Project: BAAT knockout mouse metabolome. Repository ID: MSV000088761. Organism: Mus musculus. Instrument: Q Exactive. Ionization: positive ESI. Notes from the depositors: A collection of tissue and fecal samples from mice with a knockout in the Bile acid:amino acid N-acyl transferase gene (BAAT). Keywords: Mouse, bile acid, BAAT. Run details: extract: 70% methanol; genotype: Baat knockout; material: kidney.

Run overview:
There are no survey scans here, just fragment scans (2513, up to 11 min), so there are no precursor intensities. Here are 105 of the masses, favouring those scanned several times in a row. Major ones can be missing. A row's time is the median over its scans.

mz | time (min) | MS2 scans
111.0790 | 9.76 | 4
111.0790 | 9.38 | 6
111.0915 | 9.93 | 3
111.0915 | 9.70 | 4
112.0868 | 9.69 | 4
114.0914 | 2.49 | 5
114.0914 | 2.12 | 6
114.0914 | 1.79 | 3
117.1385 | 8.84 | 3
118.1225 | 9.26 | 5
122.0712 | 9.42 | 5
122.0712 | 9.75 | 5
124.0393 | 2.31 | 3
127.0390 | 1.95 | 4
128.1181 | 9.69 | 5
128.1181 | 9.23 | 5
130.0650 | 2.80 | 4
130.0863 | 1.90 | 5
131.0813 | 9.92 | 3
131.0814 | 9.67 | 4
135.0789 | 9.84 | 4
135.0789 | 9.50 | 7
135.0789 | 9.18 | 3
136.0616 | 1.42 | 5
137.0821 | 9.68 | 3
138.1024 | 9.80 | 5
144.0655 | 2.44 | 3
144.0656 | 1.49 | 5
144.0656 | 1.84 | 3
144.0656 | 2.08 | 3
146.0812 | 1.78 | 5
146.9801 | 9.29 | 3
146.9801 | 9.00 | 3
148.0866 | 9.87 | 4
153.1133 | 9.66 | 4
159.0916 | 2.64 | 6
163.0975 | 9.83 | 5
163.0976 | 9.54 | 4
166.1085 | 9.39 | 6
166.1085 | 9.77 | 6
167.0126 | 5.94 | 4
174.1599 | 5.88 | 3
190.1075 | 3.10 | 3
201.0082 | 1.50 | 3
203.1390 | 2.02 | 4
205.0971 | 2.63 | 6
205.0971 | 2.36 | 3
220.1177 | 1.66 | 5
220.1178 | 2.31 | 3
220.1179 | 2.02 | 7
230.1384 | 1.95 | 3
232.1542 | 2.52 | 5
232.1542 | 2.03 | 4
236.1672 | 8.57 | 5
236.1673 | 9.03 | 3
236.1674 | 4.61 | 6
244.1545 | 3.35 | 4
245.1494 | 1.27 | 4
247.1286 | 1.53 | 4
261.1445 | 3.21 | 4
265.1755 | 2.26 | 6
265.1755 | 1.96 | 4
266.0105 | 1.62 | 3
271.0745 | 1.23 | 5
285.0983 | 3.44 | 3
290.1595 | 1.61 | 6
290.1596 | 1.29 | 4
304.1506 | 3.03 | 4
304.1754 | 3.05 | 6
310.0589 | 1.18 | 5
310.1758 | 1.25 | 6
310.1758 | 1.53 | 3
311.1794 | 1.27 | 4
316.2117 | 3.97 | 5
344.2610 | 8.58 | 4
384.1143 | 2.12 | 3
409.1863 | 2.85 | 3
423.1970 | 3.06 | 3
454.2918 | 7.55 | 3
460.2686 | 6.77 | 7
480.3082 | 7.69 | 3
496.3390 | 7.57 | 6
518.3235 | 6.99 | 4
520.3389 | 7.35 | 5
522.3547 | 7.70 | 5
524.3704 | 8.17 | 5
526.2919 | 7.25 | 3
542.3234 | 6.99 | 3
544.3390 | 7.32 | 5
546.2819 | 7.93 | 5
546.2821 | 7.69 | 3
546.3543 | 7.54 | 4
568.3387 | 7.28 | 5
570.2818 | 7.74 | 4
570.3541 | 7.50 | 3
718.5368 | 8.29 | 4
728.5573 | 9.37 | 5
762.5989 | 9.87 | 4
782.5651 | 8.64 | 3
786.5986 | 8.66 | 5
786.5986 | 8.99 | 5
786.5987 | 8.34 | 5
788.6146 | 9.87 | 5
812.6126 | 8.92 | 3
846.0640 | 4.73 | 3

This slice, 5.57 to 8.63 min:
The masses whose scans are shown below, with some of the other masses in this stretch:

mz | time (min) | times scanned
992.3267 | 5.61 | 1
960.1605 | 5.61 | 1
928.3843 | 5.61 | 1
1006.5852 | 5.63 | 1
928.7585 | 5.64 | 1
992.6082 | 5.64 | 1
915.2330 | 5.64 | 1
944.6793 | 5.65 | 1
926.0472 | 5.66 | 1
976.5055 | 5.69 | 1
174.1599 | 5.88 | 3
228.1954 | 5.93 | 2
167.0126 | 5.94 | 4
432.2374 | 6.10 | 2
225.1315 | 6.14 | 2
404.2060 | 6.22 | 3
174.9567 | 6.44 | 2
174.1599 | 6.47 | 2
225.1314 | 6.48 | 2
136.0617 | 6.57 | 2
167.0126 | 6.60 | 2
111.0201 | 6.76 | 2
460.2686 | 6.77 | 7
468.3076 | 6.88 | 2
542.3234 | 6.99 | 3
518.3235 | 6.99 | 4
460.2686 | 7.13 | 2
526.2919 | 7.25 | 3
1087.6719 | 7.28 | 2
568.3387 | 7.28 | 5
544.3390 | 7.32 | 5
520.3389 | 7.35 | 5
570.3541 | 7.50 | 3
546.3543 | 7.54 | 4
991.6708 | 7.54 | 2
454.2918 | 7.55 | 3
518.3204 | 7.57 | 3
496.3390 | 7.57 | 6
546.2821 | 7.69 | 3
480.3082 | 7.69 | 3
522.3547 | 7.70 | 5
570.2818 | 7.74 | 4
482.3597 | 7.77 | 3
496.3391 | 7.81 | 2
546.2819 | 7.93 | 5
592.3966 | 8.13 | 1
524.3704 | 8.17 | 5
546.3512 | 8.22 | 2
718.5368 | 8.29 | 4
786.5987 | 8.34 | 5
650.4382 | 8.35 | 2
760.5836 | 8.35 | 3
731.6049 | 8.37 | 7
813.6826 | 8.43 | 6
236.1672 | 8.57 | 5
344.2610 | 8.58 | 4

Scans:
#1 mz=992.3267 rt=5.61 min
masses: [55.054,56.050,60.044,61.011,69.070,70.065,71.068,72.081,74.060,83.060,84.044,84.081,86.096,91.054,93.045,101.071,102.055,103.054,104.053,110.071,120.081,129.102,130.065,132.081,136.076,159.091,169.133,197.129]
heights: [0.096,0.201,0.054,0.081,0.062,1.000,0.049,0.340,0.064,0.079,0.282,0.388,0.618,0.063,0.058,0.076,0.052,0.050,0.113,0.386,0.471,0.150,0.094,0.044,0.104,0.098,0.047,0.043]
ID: Fragments with one fitting formula: 159.091 C10H11N2+, 136.076 C8H10NO+, 130.065 C9H8N+, 129.102 C6H13N2O+, 120.081 C8H10N+, 110.071 C5H8N3+, 103.054 C8H7+, 102.055 C4H8NO2+, 101.071 C4H9N2O+, 93.045 C5H5N2+, 91.054 C7H7+, 86.096 C5H12N+, 84.081 C5H10N+, 84.044 C4H6NO+, 83.060 C4H7N2+, 74.060 C3H8NO+, 72.081 C4H10N+, 70.065 C4H8N+, 69.070 C5H9+, 60.044 C2H6NO+, 56.050 C3H6N+, 55.054 C4H7+. Commonly read as 120.081 (phenylalanine immonium), 110.071 (histidine immonium), 86.096 (leucine or isoleucine immonium), though other structures fit. No formula scored well. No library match.

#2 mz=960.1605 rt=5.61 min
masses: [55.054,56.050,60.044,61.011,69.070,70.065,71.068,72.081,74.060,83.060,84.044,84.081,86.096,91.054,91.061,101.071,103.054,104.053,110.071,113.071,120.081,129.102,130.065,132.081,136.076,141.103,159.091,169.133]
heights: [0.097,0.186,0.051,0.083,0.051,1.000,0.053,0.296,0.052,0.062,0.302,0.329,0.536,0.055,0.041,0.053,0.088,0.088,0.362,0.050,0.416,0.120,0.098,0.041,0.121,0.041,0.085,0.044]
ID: Fragments with one fitting formula: 159.091 C10H11N2+, 136.076 C8H10NO+, 130.065 C9H8N+, 129.102 C6H13N2O+, 120.081 C8H10N+, 110.071 C5H8N3+, 103.054 C8H7+, 101.071 C4H9N2O+, 91.054 C7H7+, 86.096 C5H12N+, 84.081 C5H10N+, 84.044 C4H6NO+, 83.060 C4H7N2+, 74.060 C3H8NO+, 72.081 C4H10N+, 70.065 C4H8N+, 69.070 C5H9+, 60.044 C2H6NO+, 56.050 C3H6N+, 55.054 C4H7+. Commonly read as 120.081 (phenylalanine immonium), 110.071 (histidine immonium), 86.096 (leucine or isoleucine immonium), though other structures fit. No formula scored well. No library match.

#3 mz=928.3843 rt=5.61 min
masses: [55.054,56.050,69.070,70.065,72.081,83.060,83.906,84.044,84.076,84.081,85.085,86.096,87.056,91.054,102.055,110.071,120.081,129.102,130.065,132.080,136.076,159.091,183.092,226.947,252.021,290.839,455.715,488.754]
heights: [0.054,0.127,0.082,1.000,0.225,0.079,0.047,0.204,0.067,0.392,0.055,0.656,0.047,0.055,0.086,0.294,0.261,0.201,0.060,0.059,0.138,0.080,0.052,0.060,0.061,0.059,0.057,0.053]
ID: Fragments with one fitting formula: 136.076 C8H10NO+, 132.080 C9H10N+, 130.065 C9H8N+, 129.102 C6H13N2O+, 120.081 C8H10N+, 110.071 C5H8N3+, 102.055 C4H8NO2+, 91.054 C7H7+, 86.096 C5H12N+, 84.081 C5H10N+, 84.044 C4H6NO+, 83.060 C4H7N2+, 72.081 C4H10N+, 70.065 C4H8N+, 69.070 C5H9+, 56.050 C3H6N+, 55.054 C4H7+. Commonly read as 120.081 (phenylalanine immonium), 110.071 (histidine immonium), 86.096 (leucine or isoleucine immonium), though other structures fit. No formula scored well. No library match.

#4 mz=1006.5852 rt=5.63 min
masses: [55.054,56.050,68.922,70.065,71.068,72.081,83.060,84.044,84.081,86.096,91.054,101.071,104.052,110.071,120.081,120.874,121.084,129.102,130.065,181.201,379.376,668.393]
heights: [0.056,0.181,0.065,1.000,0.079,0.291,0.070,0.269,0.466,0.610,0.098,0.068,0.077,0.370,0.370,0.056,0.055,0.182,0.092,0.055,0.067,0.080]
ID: Fragments with one fitting formula: 130.065 C9H8N+, 129.102 C6H13N2O+, 120.081 C8H10N+, 110.071 C5H8N3+, 101.071 C4H9N2O+, 91.054 C7H7+, 86.096 C5H12N+, 84.081 C5H10N+, 84.044 C4H6NO+, 83.060 C4H7N2+, 72.081 C4H10N+, 70.065 C4H8N+, 56.050 C3H6N+, 55.054 C4H7+. Commonly read as 120.081 (phenylalanine immonium), 110.071 (histidine immonium), 86.096 (leucine or isoleucine immonium), though other structures fit. No formula scored well. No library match.

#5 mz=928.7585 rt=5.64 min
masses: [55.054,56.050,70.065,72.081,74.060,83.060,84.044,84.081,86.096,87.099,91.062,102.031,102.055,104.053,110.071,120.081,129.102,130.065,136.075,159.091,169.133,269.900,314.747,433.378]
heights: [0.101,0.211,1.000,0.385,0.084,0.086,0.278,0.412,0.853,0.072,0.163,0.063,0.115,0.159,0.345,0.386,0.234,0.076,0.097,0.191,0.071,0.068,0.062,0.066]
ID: Fragments with one fitting formula: 159.091 C10H11N2+, 136.075 C8H10NO+, 130.065 C9H8N+, 129.102 C6H13N2O+, 120.081 C8H10N+, 110.071 C5H8N3+, 102.055 C4H8NO2+, 86.096 C5H12N+, 84.081 C5H10N+, 84.044 C4H6NO+, 83.060 C4H7N2+, 74.060 C3H8NO+, 72.081 C4H10N+, 70.065 C4H8N+, 56.050 C3H6N+, 55.054 C4H7+. Commonly read as 159.091 (tryptophan immonium), 120.081 (phenylalanine immonium), 110.071 (histidine immonium), though other structures fit. No formula scored well. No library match.

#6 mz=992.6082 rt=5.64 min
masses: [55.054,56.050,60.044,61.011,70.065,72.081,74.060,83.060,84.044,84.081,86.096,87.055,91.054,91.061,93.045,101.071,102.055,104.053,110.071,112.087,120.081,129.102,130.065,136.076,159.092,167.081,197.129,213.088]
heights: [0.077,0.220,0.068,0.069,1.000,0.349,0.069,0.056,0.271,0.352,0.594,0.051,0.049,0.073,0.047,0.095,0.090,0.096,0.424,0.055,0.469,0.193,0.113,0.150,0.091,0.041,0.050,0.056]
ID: Fragments with one fitting formula: 159.092 C10H11N2+, 136.076 C8H10NO+, 130.065 C9H8N+, 129.102 C6H13N2O+, 120.081 C8H10N+, 112.087 C5H10N3+, 110.071 C5H8N3+, 102.055 C4H8NO2+, 101.071 C4H9N2O+, 87.055 C3H7N2O+, 86.096 C5H12N+, 84.081 C5H10N+, 84.044 C4H6NO+, 83.060 C4H7N2+, 74.060 C3H8NO+, 72.081 C4H10N+, 70.065 C4H8N+, 60.044 C2H6NO+, 56.050 C3H6N+, 55.054 C4H7+. Commonly read as 120.081 (phenylalanine immonium), 110.071 (histidine immonium), 86.096 (leucine or isoleucine immonium), though other structures fit. No formula scored well. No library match.

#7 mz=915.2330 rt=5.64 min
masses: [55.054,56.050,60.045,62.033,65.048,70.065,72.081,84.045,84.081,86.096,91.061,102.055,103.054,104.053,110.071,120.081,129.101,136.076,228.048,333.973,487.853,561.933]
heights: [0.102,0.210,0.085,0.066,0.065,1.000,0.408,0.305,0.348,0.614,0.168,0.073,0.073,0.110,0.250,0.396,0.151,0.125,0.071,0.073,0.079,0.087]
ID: Fragments with one fitting formula: 136.076 C8H10NO+, 120.081 C8H10N+, 110.071 C5H8N3+, 103.054 C8H7+, 102.055 C4H8NO2+, 86.096 C5H12N+, 84.081 C5H10N+, 84.045 C4H6NO+, 72.081 C4H10N+, 70.065 C4H8N+, 60.045 C2H6NO+, 56.050 C3H6N+, 55.054 C4H7+. Commonly read as 120.081 (phenylalanine immonium), 110.071 (histidine immonium), 86.096 (leucine or isoleucine immonium), though other structures fit. No formula scored well. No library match.

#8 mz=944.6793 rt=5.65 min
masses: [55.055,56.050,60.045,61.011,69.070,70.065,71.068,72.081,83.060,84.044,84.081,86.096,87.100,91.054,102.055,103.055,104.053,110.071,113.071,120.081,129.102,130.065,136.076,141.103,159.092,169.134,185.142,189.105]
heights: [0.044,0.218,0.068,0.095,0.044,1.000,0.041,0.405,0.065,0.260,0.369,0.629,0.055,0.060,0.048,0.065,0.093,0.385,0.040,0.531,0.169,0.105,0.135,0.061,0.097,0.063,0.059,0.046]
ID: Fragments with one fitting formula: 169.134 C9H17N2O+, 136.076 C8H10NO+, 130.065 C9H8N+, 129.102 C6H13N2O+, 120.081 C8H10N+, 110.071 C5H8N3+, 103.055 C8H7+, 91.054 C7H7+, 86.096 C5H12N+, 84.081 C5H10N+, 84.044 C4H6NO+, 83.060 C4H7N2+, 72.081 C4H10N+, 70.065 C4H8N+, 60.045 C2H6NO+, 56.050 C3H6N+. Commonly read as 120.081 (phenylalanine immonium), 110.071 (histidine immonium), 86.096 (leucine or isoleucine immonium), though other structures fit. No formula scored well. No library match.

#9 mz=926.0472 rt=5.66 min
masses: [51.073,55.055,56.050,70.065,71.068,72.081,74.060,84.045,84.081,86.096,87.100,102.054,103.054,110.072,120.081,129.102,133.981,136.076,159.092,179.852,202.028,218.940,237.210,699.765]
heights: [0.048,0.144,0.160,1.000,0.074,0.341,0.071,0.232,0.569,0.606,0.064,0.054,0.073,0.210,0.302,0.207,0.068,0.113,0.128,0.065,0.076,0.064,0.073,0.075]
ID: Fragments with one fitting formula: 159.092 C10H11N2+, 136.076 C8H10NO+, 129.102 C6H13N2O+, 120.081 C8H10N+, 103.054 C8H7+, 102.054 C4H8NO2+, 86.096 C5H12N+, 84.081 C5H10N+, 84.045 C4H6NO+, 74.060 C3H8NO+, 72.081 C4H10N+, 70.065 C4H8N+, 56.050 C3H6N+, 55.055 C4H7+. Commonly read as 120.081 (phenylalanine immonium), 86.096 (leucine or isoleucine immonium), 84.081 (lysine or pipecolate immonium), though other structures fit. No formula scored well. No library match.

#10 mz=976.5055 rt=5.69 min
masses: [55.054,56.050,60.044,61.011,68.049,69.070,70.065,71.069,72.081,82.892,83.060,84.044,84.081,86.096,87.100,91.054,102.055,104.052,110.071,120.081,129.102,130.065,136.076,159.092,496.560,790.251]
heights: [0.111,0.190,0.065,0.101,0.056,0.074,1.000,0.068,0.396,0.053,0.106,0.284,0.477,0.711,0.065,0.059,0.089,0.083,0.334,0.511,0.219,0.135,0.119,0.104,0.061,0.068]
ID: Fragments with one fitting formula: 159.092 C10H11N2+, 136.076 C8H10NO+, 130.065 C9H8N+, 129.102 C6H13N2O+, 120.081 C8H10N+, 110.071 C5H8N3+, 102.055 C4H8NO2+, 91.054 C7H7+, 86.096 C5H12N+, 84.081 C5H10N+, 84.044 C4H6NO+, 83.060 C4H7N2+, 72.081 C4H10N+, 70.065 C4H8N+, 69.070 C5H9+, 68.049 C4H6N+, 60.044 C2H6NO+, 56.050 C3H6N+, 55.054 C4H7+. Commonly read as 120.081 (phenylalanine immonium), 110.071 (histidine immonium), 86.096 (leucine or isoleucine immonium), though other structures fit. No formula scored well. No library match.

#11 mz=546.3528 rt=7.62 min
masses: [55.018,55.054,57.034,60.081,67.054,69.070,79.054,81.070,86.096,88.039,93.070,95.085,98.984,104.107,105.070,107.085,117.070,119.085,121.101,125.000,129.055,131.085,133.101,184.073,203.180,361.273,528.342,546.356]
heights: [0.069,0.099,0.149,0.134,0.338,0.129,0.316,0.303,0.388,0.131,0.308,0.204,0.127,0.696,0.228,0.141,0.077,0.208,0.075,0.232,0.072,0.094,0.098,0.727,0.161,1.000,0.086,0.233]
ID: [M+H]+ of LPC 20:3, C28H52NO7P (rule-based lipid annotation).
Fragment ions:
- 546.356: C28H53NO7P+ (precursor)
- 361.273: C23H37O3+
- 203.180: C15H23+
- 184.073: C5H15NO4P+
- 133.101: C10H13+
- 131.085: C10H11+
- 129.055: C6H9O3+
- 125.000: C2H6O4P+
- 121.101: C9H13+
- 119.085: C9H11+
- 117.070: C9H9+
- 107.085: C8H11+
- 105.070: C8H9+
- 104.107: C5H14NO+
- 98.984: H4O4P+
- 95.085: C7H11+
- 93.070: C7H9+
- 88.039: C3H6NO2+
- 86.096: C5H12N+
- 81.070: C6H9+
- 79.054: C6H7+
- 69.070: C5H9+
- 67.054: C5H7+
- 60.081: C3H10N+
- 57.034: C3H5O+
- 55.054: C4H7+
- 55.018: C3H3O+

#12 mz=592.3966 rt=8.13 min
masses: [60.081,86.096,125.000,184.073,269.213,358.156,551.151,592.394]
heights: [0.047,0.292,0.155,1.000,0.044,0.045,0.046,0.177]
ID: Probably PC 22:1, C30H58NO8P, as [M+H]+. Estimated probability 0.87.
Fragment ions:
- 592.394: C30H59NO8P+ (precursor)
- 184.073: C5H15NO4P+
- 125.000: C2H6O4P+
- 86.096: C5H12N+
- 60.081: C3H10N+

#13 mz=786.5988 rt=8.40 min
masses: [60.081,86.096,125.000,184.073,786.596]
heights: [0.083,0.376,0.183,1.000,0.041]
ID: Fragments are those of a phosphatidylcholine. Mass fits PC 36:2, C44H84NO8P, as [M+H]+. Only the total of carbons and double bonds is known.
Fragment ions:
- 786.596: C44H85NO8P+ (precursor)
- 184.073: C5H15NO4P+
- 125.000: C2H6O4P+
- 86.096: C5H12N+
- 60.081: C3H10N+

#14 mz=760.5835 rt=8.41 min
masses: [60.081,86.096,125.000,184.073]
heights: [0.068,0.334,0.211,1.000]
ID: [M+H]+ of PC 34:1, C42H82NO8P (rule-based lipid annotation). Only the total of carbons and double bonds is known.
Fragment ions:
- 184.073: C5H15NO4P+
- 125.000: C2H6O4P+
- 86.096: C5H12N+
- 60.081: C3H10N+

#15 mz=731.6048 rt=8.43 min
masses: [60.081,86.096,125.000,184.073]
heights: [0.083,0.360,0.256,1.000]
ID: Fragments are those of a sphingomyelin. Mass fits SM 36:1;O2, C41H83N2O6P, as [M+H]+.
Fragment ions:
- 184.073: C5H15NO4P+
- 125.000: C2H6O4P+
- 86.096: C5H12N+
- 60.081: C3H10N+

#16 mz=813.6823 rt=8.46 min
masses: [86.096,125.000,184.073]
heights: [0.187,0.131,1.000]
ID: SM 42:2;O2, C47H93N2O6P, [M+H]+; sphingomyelin by its class-specific fragments. Sum composition; the individual chains are not resolved.
Fragment ions:
- 184.073: C5H15NO4P+
- 125.000: C2H6O4P+
- 86.096: C5H12N+

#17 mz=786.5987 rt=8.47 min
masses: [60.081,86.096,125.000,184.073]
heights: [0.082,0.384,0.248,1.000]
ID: [M+H]+ of PC 36:2, C44H84NO8P (rule-based lipid annotation).
Fragment ions:
- 184.073: C5H15NO4P+
- 125.000: C2H6O4P+
- 86.096: C5H12N+
- 60.081: C3H10N+

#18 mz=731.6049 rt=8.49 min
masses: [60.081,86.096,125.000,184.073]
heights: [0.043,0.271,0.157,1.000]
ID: SM 36:1;O2, C41H83N2O6P, [M+H]+; sphingomyelin by its class-specific fragments. Only the total of carbons and double bonds is known.
Fragment ions:
- 184.073: C5H15NO4P+
- 125.000: C2H6O4P+
- 86.096: C5H12N+
- 60.081: C3H10N+

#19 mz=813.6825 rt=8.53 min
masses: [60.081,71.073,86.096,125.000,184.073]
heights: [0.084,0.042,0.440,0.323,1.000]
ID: Level 3: SM 42:2;O2 | C47H93N2O6P | [M+H]+. Only the total of carbons and double bonds is known.
Fragment ions:
- 184.073: C5H15NO4P+
- 125.000: C2H6O4P+
- 86.096: C5H12N+
- 60.081: C3H10N+

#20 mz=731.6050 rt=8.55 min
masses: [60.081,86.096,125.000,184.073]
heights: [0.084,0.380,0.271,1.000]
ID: [M+H]+ of SM 36:1;O2, C41H83N2O6P (rule-based lipid annotation). Sum composition; the individual chains are not resolved.
Fragment ions:
- 184.073: C5H15NO4P+
- 125.000: C2H6O4P+
- 86.096: C5H12N+
- 60.081: C3H10N+

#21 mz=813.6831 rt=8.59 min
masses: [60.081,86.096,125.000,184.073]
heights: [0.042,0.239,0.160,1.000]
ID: [M+H]+ of SM 42:2;O2, C47H93N2O6P (rule-based lipid annotation). Sum composition; the individual chains are not resolved.
Fragment ions:
- 184.073: C5H15NO4P+
- 125.000: C2H6O4P+
- 86.096: C5H12N+
- 60.081: C3H10N+

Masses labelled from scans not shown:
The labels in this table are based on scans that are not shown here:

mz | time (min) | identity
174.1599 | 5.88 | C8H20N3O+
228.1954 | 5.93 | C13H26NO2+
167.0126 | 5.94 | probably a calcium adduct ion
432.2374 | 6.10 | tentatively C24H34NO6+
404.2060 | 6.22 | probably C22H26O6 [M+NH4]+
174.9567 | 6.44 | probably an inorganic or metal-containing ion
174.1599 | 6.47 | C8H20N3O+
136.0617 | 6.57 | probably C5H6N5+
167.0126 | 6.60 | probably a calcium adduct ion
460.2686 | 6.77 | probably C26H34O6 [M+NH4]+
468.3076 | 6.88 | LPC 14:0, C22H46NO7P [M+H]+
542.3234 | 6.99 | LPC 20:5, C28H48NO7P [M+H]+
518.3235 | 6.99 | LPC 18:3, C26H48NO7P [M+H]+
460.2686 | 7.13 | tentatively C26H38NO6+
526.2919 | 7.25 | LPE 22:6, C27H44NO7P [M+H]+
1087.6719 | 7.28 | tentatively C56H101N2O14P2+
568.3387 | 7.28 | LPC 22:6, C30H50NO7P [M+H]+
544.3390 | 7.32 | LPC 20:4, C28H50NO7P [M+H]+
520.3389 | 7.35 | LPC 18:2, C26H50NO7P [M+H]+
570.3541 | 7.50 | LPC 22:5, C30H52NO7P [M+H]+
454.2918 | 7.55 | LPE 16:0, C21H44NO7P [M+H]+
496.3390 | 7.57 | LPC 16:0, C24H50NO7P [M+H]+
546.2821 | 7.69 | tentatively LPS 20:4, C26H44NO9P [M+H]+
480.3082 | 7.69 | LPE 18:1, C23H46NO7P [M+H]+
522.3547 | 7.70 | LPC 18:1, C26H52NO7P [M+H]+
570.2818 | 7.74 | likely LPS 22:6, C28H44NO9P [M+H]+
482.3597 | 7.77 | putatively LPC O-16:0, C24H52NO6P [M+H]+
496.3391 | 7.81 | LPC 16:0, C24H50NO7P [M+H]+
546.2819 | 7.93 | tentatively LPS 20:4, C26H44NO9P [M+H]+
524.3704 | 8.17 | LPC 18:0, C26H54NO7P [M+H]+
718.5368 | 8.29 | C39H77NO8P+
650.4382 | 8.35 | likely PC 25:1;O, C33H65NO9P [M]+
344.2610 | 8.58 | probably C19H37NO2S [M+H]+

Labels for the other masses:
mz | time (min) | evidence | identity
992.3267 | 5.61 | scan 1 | no label
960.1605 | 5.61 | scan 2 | no label
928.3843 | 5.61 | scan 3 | no label
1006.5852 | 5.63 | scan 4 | no label
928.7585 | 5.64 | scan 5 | no label
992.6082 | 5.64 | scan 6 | no label
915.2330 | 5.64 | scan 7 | no label
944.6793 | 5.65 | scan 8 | no label
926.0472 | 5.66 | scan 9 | no label
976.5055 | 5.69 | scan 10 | no label
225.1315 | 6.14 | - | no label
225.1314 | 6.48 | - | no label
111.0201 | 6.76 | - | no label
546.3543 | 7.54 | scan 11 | LPC 20:3, C28H52NO7P [M+H]+
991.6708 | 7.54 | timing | probably [2M+H]+ of the molecule that gives 496.3390 (LPC 16:0)
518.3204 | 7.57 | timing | probably [M+Na]+ of the molecule that gives 496.3390 (LPC 16:0)
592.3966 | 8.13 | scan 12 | likely PC 22:1, C30H58NO8P [M+H]+
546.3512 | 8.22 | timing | probably [M+Na]+ of the molecule that gives 524.3704 (LPC 18:0)
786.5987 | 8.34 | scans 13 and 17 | PC 36:2, C44H84NO8P [M+H]+
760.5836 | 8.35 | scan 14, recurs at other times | PC 34:1, C42H82NO8P [M+H]+ (perhaps background, or a peak's tail)
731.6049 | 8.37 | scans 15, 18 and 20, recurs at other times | SM 36:1;O2, C41H83N2O6P [M+H]+ (perhaps background, or a peak's tail)
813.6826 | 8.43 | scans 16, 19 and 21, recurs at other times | SM 42:2;O2, C47H93N2O6P [M+H]+ (perhaps background, or a peak's tail)
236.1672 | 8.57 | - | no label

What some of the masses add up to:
- At 7.57 min, 3 masses probably come from one molecule, LPC 16:0 (C24H50NO7P): 496.3390 [M+H]+, 518.3204 [M+Na]+ and 991.6708 [2M+H]+.
- At 8.17 min, 2 masses probably come from one molecule, LPC 18:0 (C26H54NO7P): 524.3704 [M+H]+ and 546.3512 [M+Na]+.